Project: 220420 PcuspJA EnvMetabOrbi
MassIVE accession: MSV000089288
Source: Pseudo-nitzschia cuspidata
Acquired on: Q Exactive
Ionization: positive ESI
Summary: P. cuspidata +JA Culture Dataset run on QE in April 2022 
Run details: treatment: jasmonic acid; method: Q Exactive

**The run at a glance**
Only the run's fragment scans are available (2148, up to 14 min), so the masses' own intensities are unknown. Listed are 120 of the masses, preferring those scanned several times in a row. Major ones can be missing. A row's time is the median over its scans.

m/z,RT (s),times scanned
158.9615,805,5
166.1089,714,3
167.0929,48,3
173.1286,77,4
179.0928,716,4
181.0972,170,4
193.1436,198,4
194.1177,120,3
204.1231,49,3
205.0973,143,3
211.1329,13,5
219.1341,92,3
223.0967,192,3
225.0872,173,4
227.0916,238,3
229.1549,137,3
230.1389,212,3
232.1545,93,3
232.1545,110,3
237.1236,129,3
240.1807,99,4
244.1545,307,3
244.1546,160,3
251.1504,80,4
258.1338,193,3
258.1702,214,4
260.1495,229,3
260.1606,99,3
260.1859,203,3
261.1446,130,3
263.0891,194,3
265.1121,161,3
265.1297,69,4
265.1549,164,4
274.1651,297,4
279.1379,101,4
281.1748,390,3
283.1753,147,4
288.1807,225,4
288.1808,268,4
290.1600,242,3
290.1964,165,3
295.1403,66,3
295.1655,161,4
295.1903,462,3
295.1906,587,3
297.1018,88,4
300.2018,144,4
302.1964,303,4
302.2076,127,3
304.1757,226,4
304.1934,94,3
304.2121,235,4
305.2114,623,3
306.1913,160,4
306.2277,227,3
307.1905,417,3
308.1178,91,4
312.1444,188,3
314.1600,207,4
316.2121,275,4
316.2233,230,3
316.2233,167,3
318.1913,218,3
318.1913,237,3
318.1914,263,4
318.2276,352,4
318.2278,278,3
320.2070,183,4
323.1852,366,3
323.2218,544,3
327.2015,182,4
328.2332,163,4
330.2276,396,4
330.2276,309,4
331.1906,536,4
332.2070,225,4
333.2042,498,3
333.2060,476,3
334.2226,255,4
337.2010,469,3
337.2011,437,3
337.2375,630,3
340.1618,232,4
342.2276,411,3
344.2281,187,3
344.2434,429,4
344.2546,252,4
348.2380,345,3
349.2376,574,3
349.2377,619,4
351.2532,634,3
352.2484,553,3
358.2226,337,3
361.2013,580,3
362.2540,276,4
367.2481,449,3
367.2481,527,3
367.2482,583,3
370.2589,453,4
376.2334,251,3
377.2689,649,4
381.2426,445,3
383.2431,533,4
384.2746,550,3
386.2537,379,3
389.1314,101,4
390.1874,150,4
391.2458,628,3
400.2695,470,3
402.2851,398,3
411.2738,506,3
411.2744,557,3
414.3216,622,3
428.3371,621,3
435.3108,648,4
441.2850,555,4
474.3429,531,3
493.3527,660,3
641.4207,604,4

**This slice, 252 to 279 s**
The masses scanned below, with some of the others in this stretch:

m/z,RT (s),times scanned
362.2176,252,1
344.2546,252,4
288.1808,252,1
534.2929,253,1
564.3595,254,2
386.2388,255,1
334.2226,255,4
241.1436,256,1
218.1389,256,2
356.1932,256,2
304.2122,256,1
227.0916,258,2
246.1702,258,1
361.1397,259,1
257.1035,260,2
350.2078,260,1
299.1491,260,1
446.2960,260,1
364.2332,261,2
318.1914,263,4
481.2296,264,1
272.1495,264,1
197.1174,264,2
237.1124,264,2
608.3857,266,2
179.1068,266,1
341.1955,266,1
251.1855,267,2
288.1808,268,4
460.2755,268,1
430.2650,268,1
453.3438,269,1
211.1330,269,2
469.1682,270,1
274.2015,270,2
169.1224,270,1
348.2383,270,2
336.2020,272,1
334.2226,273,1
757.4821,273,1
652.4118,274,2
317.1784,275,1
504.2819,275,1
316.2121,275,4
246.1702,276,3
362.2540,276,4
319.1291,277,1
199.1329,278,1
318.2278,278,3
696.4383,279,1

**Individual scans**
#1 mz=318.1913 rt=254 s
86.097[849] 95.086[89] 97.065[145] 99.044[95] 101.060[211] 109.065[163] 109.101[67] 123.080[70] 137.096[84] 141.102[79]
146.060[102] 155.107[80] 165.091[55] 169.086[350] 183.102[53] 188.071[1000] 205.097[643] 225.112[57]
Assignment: Ion formula C15H28NO6+; adduct and structure open. A better scan would help confirm this. Estimated probability 0.97.
Peak assignments:
95.086 C7H11+
97.065 C6H9O+
99.044 C5H7O2+
101.060 C5H9O2+
109.065 C7H9O+
109.101 C8H13+
155.107 C9H15O2+
165.091 C10H13O2+
169.086 C9H13O3+
183.102 C10H15O3+
225.112 C12H17O4+

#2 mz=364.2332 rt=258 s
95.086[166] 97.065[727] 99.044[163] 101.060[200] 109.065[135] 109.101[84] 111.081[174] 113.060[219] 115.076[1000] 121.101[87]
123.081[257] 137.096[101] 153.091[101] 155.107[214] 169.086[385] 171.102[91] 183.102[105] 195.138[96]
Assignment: Ion C17H34NO7+, likely [M+NH4]+ of C17H30O7; structure open. Estimated probability 0.98.
Peak assignments:
95.086 C7H11+
97.065 C6H9O+
99.044 C5H7O2+
101.060 C5H9O2+
109.065 C7H9O+
109.101 C8H13+
111.081 C7H11O+
113.060 C6H9O2+
115.076 C6H11O2+
153.091 C9H13O2+
155.107 C9H15O2+
169.086 C9H13O3+
171.102 C9H15O3+
183.102 C10H15O3+
195.138 C12H19O2+

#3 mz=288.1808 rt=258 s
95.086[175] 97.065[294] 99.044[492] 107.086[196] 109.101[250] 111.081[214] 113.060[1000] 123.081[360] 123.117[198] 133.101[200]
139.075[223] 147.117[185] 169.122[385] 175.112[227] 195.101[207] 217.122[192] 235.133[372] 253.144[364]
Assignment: Ion formula C14H26NO5+; adduct and structure open. Estimated probability 0.97.
Peak assignments:
95.086 C7H11+
97.065 C6H9O+
99.044 C5H7O2+
107.086 C8H11+
109.101 C8H13+
111.081 C7H11O+
113.060 C6H9O2+
123.117 C9H15+
139.075 C8H11O2+
147.117 C11H15+
169.122 C10H17O2+
175.112 C12H15O+
195.101 C11H15O3+
217.122 C14H17O2+
235.133 C14H19O3+ (2 H2O + NH3 lost)
253.144 C14H21O4+ (H2O + NH3 lost)

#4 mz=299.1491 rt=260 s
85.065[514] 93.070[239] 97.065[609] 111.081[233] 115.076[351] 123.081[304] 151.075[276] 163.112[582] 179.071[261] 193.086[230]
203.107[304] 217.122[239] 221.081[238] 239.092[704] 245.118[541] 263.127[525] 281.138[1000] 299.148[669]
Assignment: Ion C15H23O6+, likely [M+H]+ of C15H22O6; structure open. Estimated probability 0.84.
Peak assignments:
85.065 C5H9O+
93.070 C7H9+
97.065 C6H9O+
111.081 C7H11O+
115.076 C6H11O2+
151.075 C9H11O2+
163.112 C11H15O+
179.071 C10H11O3+
193.086 C11H13O3+
203.107 C13H15O2+
217.122 C14H17O2+
221.081 C12H13O4+
239.092 C12H15O5+ (C3H8O lost)
245.118 C15H17O3+ (3 H2O lost)
263.127 C15H19O4+ (2 H2O lost)
281.138 C15H21O5+ (H2O lost)
299.148 C15H23O6+ precursor

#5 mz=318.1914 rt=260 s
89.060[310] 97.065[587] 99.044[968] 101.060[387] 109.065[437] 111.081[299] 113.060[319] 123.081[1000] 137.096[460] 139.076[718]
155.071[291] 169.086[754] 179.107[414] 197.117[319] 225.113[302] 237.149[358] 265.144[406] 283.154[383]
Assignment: Ion C15H28NO6+, likely [M+NH4]+ of C15H24O6; structure open. Estimated probability 0.93.
Peak assignments:
89.060 C4H9O2+
97.065 C6H9O+
99.044 C5H7O2+
101.060 C5H9O2+
109.065 C7H9O+
111.081 C7H11O+
113.060 C6H9O2+
139.076 C8H11O2+
155.071 C8H11O3+
169.086 C9H13O3+
197.117 C11H17O3+
225.113 C12H17O4+
237.149 C14H21O3+
265.144 C15H21O4+ (2 H2O + NH3 lost)
283.154 C15H23O5+ (H2O + NH3 lost)

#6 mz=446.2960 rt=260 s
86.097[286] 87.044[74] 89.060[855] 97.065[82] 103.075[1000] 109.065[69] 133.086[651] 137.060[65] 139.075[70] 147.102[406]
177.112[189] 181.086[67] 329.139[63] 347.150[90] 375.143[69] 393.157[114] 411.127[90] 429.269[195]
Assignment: Precursor loses NH3 to 429.269. Fragments with one fitting formula: 147.102 C7H15O3+, 137.060 C8H9O2+, 109.065 C7H9O+, 103.075 C5H11O2+, 97.065 C6H9O+, 89.060 C4H9O2+, 87.044 C4H7O2+, 86.097 C5H12N+. Possible markers: 89.060 (polyethylene glycol unit), 86.097 (leucine or isoleucine immonium).

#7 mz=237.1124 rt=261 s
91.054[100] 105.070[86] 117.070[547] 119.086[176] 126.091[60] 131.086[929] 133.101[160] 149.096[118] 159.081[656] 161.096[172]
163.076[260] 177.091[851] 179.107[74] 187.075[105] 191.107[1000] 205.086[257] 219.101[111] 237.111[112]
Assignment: Ion formula C13H17O4+; adduct and structure open. Estimated probability 1.00.
Peak assignments:
91.054 C7H7+
105.070 C8H9+
117.070 C9H9+
119.086 C9H11+
131.086 C10H11+
149.096 C10H13O+ (C3H4O3 lost)
159.081 C11H11O+ (C2H6O3 lost)
161.096 C11H13O+ (C2H4O3 lost)
163.076 C10H11O2+ (C3H6O2 lost)
177.091 C11H13O2+ (C2H4O2 lost)
179.107 C11H15O2+ (C2H2O2 lost)
187.075 C12H11O2+
191.107 C12H15O2+ (CH2O2 lost)
205.086 C12H13O3+ (CH4O lost)
219.101 C13H15O3+ (H2O lost)
237.111 C13H17O4+ precursor

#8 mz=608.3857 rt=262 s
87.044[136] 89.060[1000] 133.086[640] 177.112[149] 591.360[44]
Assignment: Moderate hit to HO-PEG13-OH, C(COCCOCCOCCOCCOCCOCCOCCOCCOCCOCCOCCO)OCCO; C26H54O14 as [M+NH4]+. The formula is firmer than the structure.
Peak assignments:
87.044 C4H7O2+
89.060 C4H9O2+
177.112 C8H17O4+

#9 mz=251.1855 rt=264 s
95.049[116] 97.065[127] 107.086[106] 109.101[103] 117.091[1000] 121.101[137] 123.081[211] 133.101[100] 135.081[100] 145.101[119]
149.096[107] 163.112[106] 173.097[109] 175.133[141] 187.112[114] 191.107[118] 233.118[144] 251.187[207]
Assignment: Ion C12H27O5+, likely [M+H]+ of C12H26O5; structure open. Estimated probability 0.95. Likely class: Organooxygen compounds.
Possible structures for C12H26O5 [M+H]+ (probability):
0.16 Tetrapropylene glycol, CC(O)COC(C)COC(C)COC(C)CO
0.07 3-[3-[3-(3-hydroxypropoxy)propoxy]propoxy]propan-1-ol, OCCCOCCCOCCCOCCCO
0.06 CC(O)COC(C)COCC(C)OCC(C)O
0.04 CC(O)COCC(C)OC(C)COCC(C)O
0.67 other
Peak assignments:
95.049 C6H7O+
97.065 C6H9O+
107.086 C8H11+
109.101 C8H13+
117.091 C6H13O2+
135.081 C9H11O+
149.096 C10H13O+
163.112 C11H15O+
175.133 C9H19O3+ (C3H8O2 lost)
251.187 C12H27O5+ precursor

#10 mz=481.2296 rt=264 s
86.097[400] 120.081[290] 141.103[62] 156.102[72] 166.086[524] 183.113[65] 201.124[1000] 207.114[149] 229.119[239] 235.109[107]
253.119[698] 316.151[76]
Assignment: Ion C22H33N4O8+, likely [M+H]+ of C22H32N4O8; structure open. Estimated probability 0.97. Likely class: Polypeptides.
Possible structures for C22H32N4O8 [M+H]+ (probability):
0.08 CC(C)CC(NC(=O)C(N)CC(=O)O)C(=O)NC(CO)C(=O)NC(Cc1ccccc1)C(=O)O (in silico)
0.06 CCC(C)C(NC(=O)C(N)CC(=O)O)C(=O)NC(CO)C(=O)NC(Cc1ccccc1)C(=O)O (in silico)
0.86 other
Peak assignments:
86.097 C5H12N+
120.081 C8H10N+
141.103 C7H13N2O+
156.102 C8H14NO2+
166.086 C9H12NO2+
183.113 C9H15N2O2+
201.124 C9H17N2O3+
207.114 C11H15N2O2+
229.119 C10H17N2O4+
235.109 C12H15N2O3+
253.119 C12H17N2O4+
316.151 C13H22N3O6+

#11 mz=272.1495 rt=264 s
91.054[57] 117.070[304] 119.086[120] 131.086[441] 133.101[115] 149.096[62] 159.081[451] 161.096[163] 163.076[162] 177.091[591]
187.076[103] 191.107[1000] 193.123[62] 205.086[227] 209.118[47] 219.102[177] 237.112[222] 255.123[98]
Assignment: Ion C13H22NO5+, likely [M+NH4]+ of C13H18O5; structure open. Estimated probability 0.98.
Peak assignments:
91.054 C7H7+
117.070 C9H9+
119.086 C9H11+
131.086 C10H11+
149.096 C10H13O+
159.081 C11H11O+
161.096 C11H13O+
163.076 C10H11O2+
177.091 C11H13O2+
187.076 C12H11O2+
191.107 C12H15O2+
193.123 C12H17O2+ (CH5NO3 lost)
205.086 C12H13O3+
209.118 C12H17O3+ (CH5NO2 lost)
219.102 C13H15O3+ (2 H2O + NH3 lost)
237.112 C13H17O4+ (H2O + NH3 lost)
255.123 C13H19O5+ (NH3 lost)

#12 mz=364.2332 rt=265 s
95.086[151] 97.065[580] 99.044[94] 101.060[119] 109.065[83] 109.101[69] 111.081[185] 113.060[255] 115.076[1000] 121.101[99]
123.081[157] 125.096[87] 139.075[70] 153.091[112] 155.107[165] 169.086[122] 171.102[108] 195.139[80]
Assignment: Ion C17H34NO7+, likely [M+NH4]+ of C17H30O7; structure open. Estimated probability 0.98.
Peak assignments:
95.086 C7H11+
97.065 C6H9O+
99.044 C5H7O2+
101.060 C5H9O2+
109.065 C7H9O+
109.101 C8H13+
111.081 C7H11O+
113.060 C6H9O2+
115.076 C6H11O2+
125.096 C8H13O+
139.075 C8H11O2+
153.091 C9H13O2+
155.107 C9H15O2+
169.086 C9H13O3+
171.102 C9H15O3+
195.139 C12H19O2+

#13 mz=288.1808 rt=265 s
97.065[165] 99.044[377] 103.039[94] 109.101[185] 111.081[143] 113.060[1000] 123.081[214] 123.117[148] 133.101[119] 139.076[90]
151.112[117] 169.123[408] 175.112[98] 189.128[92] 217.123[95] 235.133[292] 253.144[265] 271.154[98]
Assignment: Ion formula C14H26NO5+; adduct and structure open. Estimated probability 1.00.
Peak assignments:
97.065 C6H9O+
99.044 C5H7O2+
103.039 C4H7O3+
109.101 C8H13+
111.081 C7H11O+
113.060 C6H9O2+
123.117 C9H15+
139.076 C8H11O2+
151.112 C10H15O+
169.123 C10H17O2+
175.112 C12H15O+
189.128 C13H17O+
217.123 C14H17O2+
235.133 C14H19O3+ (2 H2O + NH3 lost)
253.144 C14H21O4+ (H2O + NH3 lost)
271.154 C14H23O5+ (NH3 lost)

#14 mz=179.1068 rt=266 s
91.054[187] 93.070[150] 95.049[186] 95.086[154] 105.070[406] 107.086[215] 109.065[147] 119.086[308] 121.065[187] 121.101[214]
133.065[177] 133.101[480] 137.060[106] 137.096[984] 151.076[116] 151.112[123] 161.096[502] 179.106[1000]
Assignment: Ion formula C11H15O2+; adduct and structure open. Estimated probability 1.00.
Peak assignments:
91.054 C7H7+ (C4H8O2 lost)
93.070 C7H9+ (C4H6O2 lost)
95.049 C6H7O+ (C5H8O lost)
95.086 C7H11+ (C4H4O2 lost)
105.070 C8H9+ (C3H6O2 lost)
107.086 C8H11+ (C3H4O2 lost)
109.065 C7H9O+ (C4H6O lost)
119.086 C9H11+ (C2H4O2 lost)
121.065 C8H9O+ (C3H6O lost)
133.065 C9H9O+ (C2H6O lost)
137.060 C8H9O2+ (C3H6 lost)
151.076 C9H11O2+ (C2H4 lost)
151.112 C10H15O+ (CO lost)
161.096 C11H13O+ (H2O lost)
179.106 C11H15O2+ precursor

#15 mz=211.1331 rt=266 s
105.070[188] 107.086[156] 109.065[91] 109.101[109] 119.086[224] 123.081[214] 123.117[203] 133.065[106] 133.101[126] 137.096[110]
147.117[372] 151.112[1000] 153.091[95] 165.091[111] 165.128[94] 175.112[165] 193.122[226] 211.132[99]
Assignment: Ion formula C12H19O3+; adduct and structure open. Estimated probability 1.00.
Peak assignments:
105.070 C8H9+
107.086 C8H11+
109.065 C7H9O+
109.101 C8H13+
119.086 C9H11+ (C3H8O3 lost)
123.117 C9H15+ (C3H4O3 lost)
133.065 C9H9O+
147.117 C11H15+ (CH2O2 + H2O lost)
151.112 C10H15O+ (C2H4O2 lost)
153.091 C9H13O2+ (C3H6O lost)
165.091 C10H13O2+ (C2H6O lost)
165.128 C11H17O+ (CH2O2 lost)
175.112 C12H15O+ (2 H2O lost)
193.122 C12H17O2+ (H2O lost)
211.132 C12H19O3+ precursor

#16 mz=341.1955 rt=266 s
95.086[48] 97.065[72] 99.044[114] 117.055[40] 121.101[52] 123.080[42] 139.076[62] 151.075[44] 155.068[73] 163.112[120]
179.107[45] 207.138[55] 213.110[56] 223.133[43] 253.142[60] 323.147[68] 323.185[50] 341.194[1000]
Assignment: Precursor loses H2O to 323.185. Fragments with one fitting formula: 163.112 C11H15O+, 139.076 C8H11O2+, 117.055 C5H9O3+, 99.044 C5H7O2+, 97.065 C6H9O+, 95.086 C7H11+.

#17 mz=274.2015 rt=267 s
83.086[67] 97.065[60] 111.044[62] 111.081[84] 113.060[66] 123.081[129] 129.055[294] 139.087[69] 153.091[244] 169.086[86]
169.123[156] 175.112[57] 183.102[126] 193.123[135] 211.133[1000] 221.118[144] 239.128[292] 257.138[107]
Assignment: Ion formula C14H28NO4+; adduct and structure open. Estimated probability 0.97.
Peak assignments:
83.086 C6H11+
97.065 C6H9O+
111.044 C6H7O2+
111.081 C7H11O+
113.060 C6H9O2+
129.055 C6H9O3+
169.123 C10H17O2+
175.112 C12H15O+
193.123 C12H17O2+
211.133 C12H19O3+

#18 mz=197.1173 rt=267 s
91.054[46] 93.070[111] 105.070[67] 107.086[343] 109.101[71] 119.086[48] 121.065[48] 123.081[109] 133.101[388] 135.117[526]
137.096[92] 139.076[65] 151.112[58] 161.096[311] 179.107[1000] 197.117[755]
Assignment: Neutral formula C11H16O3 ([M+H]+); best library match Loliolide, SMILES CC1(C)CC(O)CC2(C)OC(=O)C=C12. Belongs to Benzofurans.
Peak assignments:
91.054 C7H7+
93.070 C7H9+
105.070 C8H9+ (C3H8O3 lost)
107.086 C8H11+ (C3H6O3 lost)
109.101 C8H13+ (C3H4O3 lost)
119.086 C9H11+ (C2H6O3 lost)
121.065 C8H9O+ (C3H8O2 lost)
135.117 C10H15+ (CH2O3 lost)
151.112 C10H15O+ (CH2O2 lost)
161.096 C11H13O+ (2 H2O lost)
179.107 C11H15O2+ (H2O lost)
197.117 C11H17O3+ precursor

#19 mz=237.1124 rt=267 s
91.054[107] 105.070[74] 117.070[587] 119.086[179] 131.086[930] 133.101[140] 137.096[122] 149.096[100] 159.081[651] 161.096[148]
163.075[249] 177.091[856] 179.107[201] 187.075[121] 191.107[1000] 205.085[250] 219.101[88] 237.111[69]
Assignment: Comes out with scan 11, and the two masses fit one molecule, C13H18O5, as [M+NH4]+ there and [M+H-H2O]+ here. The ion is then C13H17O4+.
Peak assignments:
91.054 C7H7+
105.070 C8H9+
117.070 C9H9+
119.086 C9H11+
131.086 C10H11+
149.096 C10H13O+ (C3H4O3 lost)
159.081 C11H11O+ (C2H6O3 lost)
161.096 C11H13O+ (C2H4O3 lost)
163.075 C10H11O2+ (C3H6O2 lost)
177.091 C11H13O2+ (C2H4O2 lost)
179.107 C11H15O2+ (C2H2O2 lost)
187.075 C12H11O2+
191.107 C12H15O2+ (CH2O2 lost)
205.085 C12H13O3+ (CH4O lost)
219.101 C13H15O3+ (H2O lost)
237.111 C13H17O4+ precursor

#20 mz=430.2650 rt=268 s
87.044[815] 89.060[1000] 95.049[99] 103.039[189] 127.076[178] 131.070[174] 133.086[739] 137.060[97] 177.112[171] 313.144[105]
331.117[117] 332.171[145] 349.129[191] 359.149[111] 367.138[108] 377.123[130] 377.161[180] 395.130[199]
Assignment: Ion C18H40NO10+, likely [M+NH4]+ of C18H36O10; structure open. Estimated probability 0.89.
Possible structures for C18H36O10 [M+NH4]+ (probability):
0.22 COC(=O)CCOCCOCCOCCOCCOCCOCCOCCO
0.03 O=C(O)CCCOCCOCCOCCOCCOCCOCCOCCO (in silico)
0.75 other
Peak assignments:
87.044 C4H7O2+
89.060 C4H9O2+
95.049 C6H7O+
103.039 C4H7O3+
127.076 C7H11O2+
131.070 C6H11O3+
137.060 C8H9O2+
177.112 C8H17O4+
332.171 C15H26NO7+

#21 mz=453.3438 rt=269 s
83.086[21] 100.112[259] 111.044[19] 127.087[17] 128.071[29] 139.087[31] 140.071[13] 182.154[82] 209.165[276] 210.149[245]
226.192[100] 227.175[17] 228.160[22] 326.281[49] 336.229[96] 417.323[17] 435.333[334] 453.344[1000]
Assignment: Ion formula C24H45N4O4+; adduct and structure open. Estimated probability 1.00. Likely class: Lactams.
Peak assignments:
83.086 C6H11+
100.112 C6H14N+
111.044 C6H7O2+
127.087 C6H11N2O+
128.071 C6H10NO2+
139.087 C7H11N2O+
140.071 C7H10NO2+
182.154 C11H20NO+
209.165 C12H21N2O+
210.149 C12H20NO2+
226.192 C12H24N3O+
227.175 C12H23N2O2+
228.160 C12H22NO3+
326.281 C18H36N3O2+
336.229 C18H30N3O3+
417.323 C24H41N4O2+ (2 H2O lost)
435.333 C24H43N4O3+ (H2O lost)
453.344 C24H45N4O4+ precursor

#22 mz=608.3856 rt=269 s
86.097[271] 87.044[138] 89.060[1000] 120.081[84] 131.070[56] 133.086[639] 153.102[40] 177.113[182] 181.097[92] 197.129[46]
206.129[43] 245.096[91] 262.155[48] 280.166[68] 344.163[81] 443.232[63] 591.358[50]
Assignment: Ion formula C26H58NO14+; adduct and structure open. Estimated probability 0.99. Likely class: Organooxygen compounds.
Peak assignments:
87.044 C4H7O2+
89.060 C4H9O2+
131.070 C6H11O3+
177.113 C8H17O4+
245.096 C18H13O+
591.358 C26H55O14+ (NH3 lost)

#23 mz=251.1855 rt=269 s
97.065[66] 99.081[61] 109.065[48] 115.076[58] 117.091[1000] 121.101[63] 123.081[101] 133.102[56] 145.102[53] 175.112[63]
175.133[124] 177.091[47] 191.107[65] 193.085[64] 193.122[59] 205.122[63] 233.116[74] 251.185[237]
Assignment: Ion C12H27O5+, likely [M+H]+ of C12H26O5; structure open. Estimated probability 0.97. Likely class: Organooxygen compounds.
Possible structures for C12H26O5 [M+H]+ (probability):
0.16 Tetrapropylene glycol, CC(O)COC(C)COC(C)COC(C)CO
0.07 3-[3-[3-(3-hydroxypropoxy)propoxy]propoxy]propan-1-ol, OCCCOCCCOCCCOCCCO
0.06 CC(O)COC(C)COCC(C)OCC(C)O
0.04 CC(O)COCC(C)OC(C)COCC(C)O
0.67 other
Peak assignments:
97.065 C6H9O+
99.081 C6H11O+
109.065 C7H9O+
115.076 C6H11O2+
117.091 C6H13O2+
175.133 C9H19O3+ (C3H8O2 lost)
251.185 C12H27O5+ precursor

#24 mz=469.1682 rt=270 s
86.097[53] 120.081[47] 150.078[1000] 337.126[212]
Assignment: Formula candidates: C18H25N6O9+, score 0.30. Precursor loses C5H8O4 to 337.126. Fragments with one fitting formula: 150.078 C6H8N5+, 86.097 C5H12N+.

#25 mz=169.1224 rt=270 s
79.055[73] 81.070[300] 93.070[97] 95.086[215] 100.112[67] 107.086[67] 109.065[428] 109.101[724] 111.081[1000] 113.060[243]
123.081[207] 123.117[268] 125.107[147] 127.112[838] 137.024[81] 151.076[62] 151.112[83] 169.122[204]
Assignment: Ion formula C10H17O2+; adduct and structure open. Estimated probability 1.00.
Peak assignments:
79.055 C6H7+ (C4H10O2 lost)
81.070 C6H9+ (C4H8O2 lost)
93.070 C7H9+ (C3H8O2 lost)
95.086 C7H11+ (C3H6O2 lost)
107.086 C8H11+ (C2H6O2 lost)
109.065 C7H9O+ (C3H8O lost)
109.101 C8H13+ (C2H4O2 lost)
111.081 C7H11O+ (C3H6O lost)
113.060 C6H9O2+ (C4H8 lost)
123.117 C9H15+ (CH2O2 lost)
127.112 C8H15O+ (C2H2O lost)
151.112 C10H15O+ (H2O lost)
169.122 C10H17O2+ precursor

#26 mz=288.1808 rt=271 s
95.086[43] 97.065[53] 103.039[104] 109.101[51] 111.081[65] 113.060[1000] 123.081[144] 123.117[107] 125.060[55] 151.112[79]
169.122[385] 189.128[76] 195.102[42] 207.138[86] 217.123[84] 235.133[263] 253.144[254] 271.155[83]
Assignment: Ion formula C14H26NO5+; adduct and structure open. Estimated probability 1.00.
Peak assignments:
95.086 C7H11+
97.065 C6H9O+
103.039 C4H7O3+
109.101 C8H13+
111.081 C7H11O+
113.060 C6H9O2+
123.117 C9H15+
125.060 C7H9O2+
151.112 C10H15O+
169.122 C10H17O2+
189.128 C13H17O+
195.102 C11H15O3+
207.138 C13H19O2+
217.123 C14H17O2+
235.133 C14H19O3+ (2 H2O + NH3 lost)
253.144 C14H21O4+ (H2O + NH3 lost)
271.155 C14H23O5+ (NH3 lost)

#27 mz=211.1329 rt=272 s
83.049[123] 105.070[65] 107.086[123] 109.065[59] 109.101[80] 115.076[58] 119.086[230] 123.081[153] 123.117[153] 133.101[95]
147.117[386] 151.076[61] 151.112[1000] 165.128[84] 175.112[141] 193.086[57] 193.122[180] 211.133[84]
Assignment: Ion formula C12H19O3+; adduct and structure open. Estimated probability 1.00.
Peak assignments:
83.049 C5H7O+
105.070 C8H9+
107.086 C8H11+
109.065 C7H9O+
109.101 C8H13+
115.076 C6H11O2+ (C6H8O lost)
119.086 C9H11+ (C3H8O3 lost)
123.117 C9H15+ (C3H4O3 lost)
147.117 C11H15+ (CH2O2 + H2O lost)
151.076 C9H11O2+ (C3H8O lost)
151.112 C10H15O+ (C2H4O2 lost)
165.128 C11H17O+ (CH2O2 lost)
175.112 C12H15O+ (2 H2O lost)
193.122 C12H17O2+ (H2O lost)
211.133 C12H19O3+ precursor

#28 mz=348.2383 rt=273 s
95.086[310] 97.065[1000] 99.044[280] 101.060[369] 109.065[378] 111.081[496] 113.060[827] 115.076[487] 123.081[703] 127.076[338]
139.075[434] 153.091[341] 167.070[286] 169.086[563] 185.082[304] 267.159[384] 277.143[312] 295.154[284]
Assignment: Ion C17H34NO6+, likely [M+NH4]+ of C17H30O6; structure open. Estimated probability 0.78.
Peak assignments:
95.086 C7H11+
97.065 C6H9O+
99.044 C5H7O2+
101.060 C5H9O2+
109.065 C7H9O+
111.081 C7H11O+
113.060 C6H9O2+
115.076 C6H11O2+
127.076 C7H11O2+
139.075 C8H11O2+
153.091 C9H13O2+
167.070 C9H11O3+
169.086 C9H13O3+
185.082 C9H13O4+
267.159 C15H23O4+

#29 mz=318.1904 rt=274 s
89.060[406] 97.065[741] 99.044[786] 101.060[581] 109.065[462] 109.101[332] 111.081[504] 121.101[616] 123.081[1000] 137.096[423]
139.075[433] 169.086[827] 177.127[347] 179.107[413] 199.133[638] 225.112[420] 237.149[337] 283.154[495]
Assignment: Tentative composition C15H28NO6+. This ion alone may not settle the call. Estimated probability 0.66.
Peak assignments:
89.060 C4H9O2+
97.065 C6H9O+
99.044 C5H7O2+
101.060 C5H9O2+
109.065 C7H9O+
109.101 C8H13+
111.081 C7H11O+
139.075 C8H11O2+
169.086 C9H13O3+
177.127 C12H17O+
199.133 C11H19O3+
225.112 C12H17O4+
237.149 C14H21O3+
283.154 C15H23O5+ (H2O + NH3 lost)

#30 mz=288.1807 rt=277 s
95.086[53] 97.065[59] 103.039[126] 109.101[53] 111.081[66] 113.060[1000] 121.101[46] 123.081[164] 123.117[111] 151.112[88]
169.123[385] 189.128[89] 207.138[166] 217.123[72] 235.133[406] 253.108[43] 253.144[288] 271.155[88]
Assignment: Ion formula C14H26NO5+; adduct and structure open. Estimated probability 1.00.
Peak assignments:
95.086 C7H11+
97.065 C6H9O+
103.039 C4H7O3+
109.101 C8H13+
111.081 C7H11O+
113.060 C6H9O2+
123.117 C9H15+
151.112 C10H15O+
169.123 C10H17O2+
189.128 C13H17O+
207.138 C13H19O2+
217.123 C14H17O2+
235.133 C14H19O3+ (2 H2O + NH3 lost)
253.144 C14H21O4+ (H2O + NH3 lost)
271.155 C14H23O5+ (NH3 lost)

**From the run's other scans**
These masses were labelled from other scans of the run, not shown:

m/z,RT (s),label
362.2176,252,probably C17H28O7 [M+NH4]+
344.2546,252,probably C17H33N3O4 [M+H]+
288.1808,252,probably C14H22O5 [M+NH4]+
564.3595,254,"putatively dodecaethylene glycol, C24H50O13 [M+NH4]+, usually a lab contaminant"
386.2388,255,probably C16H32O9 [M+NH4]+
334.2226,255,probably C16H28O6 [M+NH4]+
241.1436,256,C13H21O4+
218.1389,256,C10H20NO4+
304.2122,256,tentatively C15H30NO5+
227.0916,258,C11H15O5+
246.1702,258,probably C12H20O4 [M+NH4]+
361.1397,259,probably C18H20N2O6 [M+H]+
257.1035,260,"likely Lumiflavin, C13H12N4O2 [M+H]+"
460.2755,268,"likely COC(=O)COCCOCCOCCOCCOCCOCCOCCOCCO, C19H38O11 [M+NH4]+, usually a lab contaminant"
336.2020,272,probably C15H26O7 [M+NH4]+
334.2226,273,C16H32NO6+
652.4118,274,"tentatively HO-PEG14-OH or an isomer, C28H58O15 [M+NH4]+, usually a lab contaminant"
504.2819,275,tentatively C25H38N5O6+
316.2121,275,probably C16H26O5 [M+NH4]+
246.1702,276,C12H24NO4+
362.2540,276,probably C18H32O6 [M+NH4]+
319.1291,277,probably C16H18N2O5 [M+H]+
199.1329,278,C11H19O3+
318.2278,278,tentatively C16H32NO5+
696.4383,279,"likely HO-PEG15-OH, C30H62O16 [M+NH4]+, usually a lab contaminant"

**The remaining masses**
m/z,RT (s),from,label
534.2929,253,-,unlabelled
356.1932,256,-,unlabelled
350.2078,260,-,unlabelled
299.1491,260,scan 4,probably C15H22O6 [M+H]+
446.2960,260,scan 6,unlabelled
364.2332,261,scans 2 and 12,probably C17H30O7 [M+NH4]+
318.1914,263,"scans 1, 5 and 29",probably C15H24O6 [M+NH4]+
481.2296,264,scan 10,probably C22H32N4O8 [M+H]+
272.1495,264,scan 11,probably C13H18O5 [M+NH4]+
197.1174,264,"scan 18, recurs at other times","putatively Loliolide, C11H16O3 [M+H]+ (perhaps background, or a peak's tail)"
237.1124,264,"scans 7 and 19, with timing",probably [M+H-H2O]+ of the molecule that gives 272.1495 (C13H18O5)
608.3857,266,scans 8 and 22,"tentatively HO-PEG13-OH or an isomer, C26H54O14 [M+NH4]+, usually a lab contaminant"
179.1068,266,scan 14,C11H15O2+
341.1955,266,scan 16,unlabelled
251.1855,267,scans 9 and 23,probably C12H26O5 [M+H]+
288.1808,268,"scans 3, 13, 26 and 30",C14H26NO5+
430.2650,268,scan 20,probably C18H36O10 [M+NH4]+
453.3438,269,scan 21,C24H45N4O4+
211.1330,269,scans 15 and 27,C12H19O3+
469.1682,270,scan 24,unlabelled
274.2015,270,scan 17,C14H28NO4+
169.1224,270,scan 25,C10H17O2+
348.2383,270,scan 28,probably C17H30O6 [M+NH4]+
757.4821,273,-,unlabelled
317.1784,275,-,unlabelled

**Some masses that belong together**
- At 264 s, 2 masses probably come from one molecule, C13H18O5: 272.1495 [M+NH4]+ and 237.1124 [M+H-H2O]+.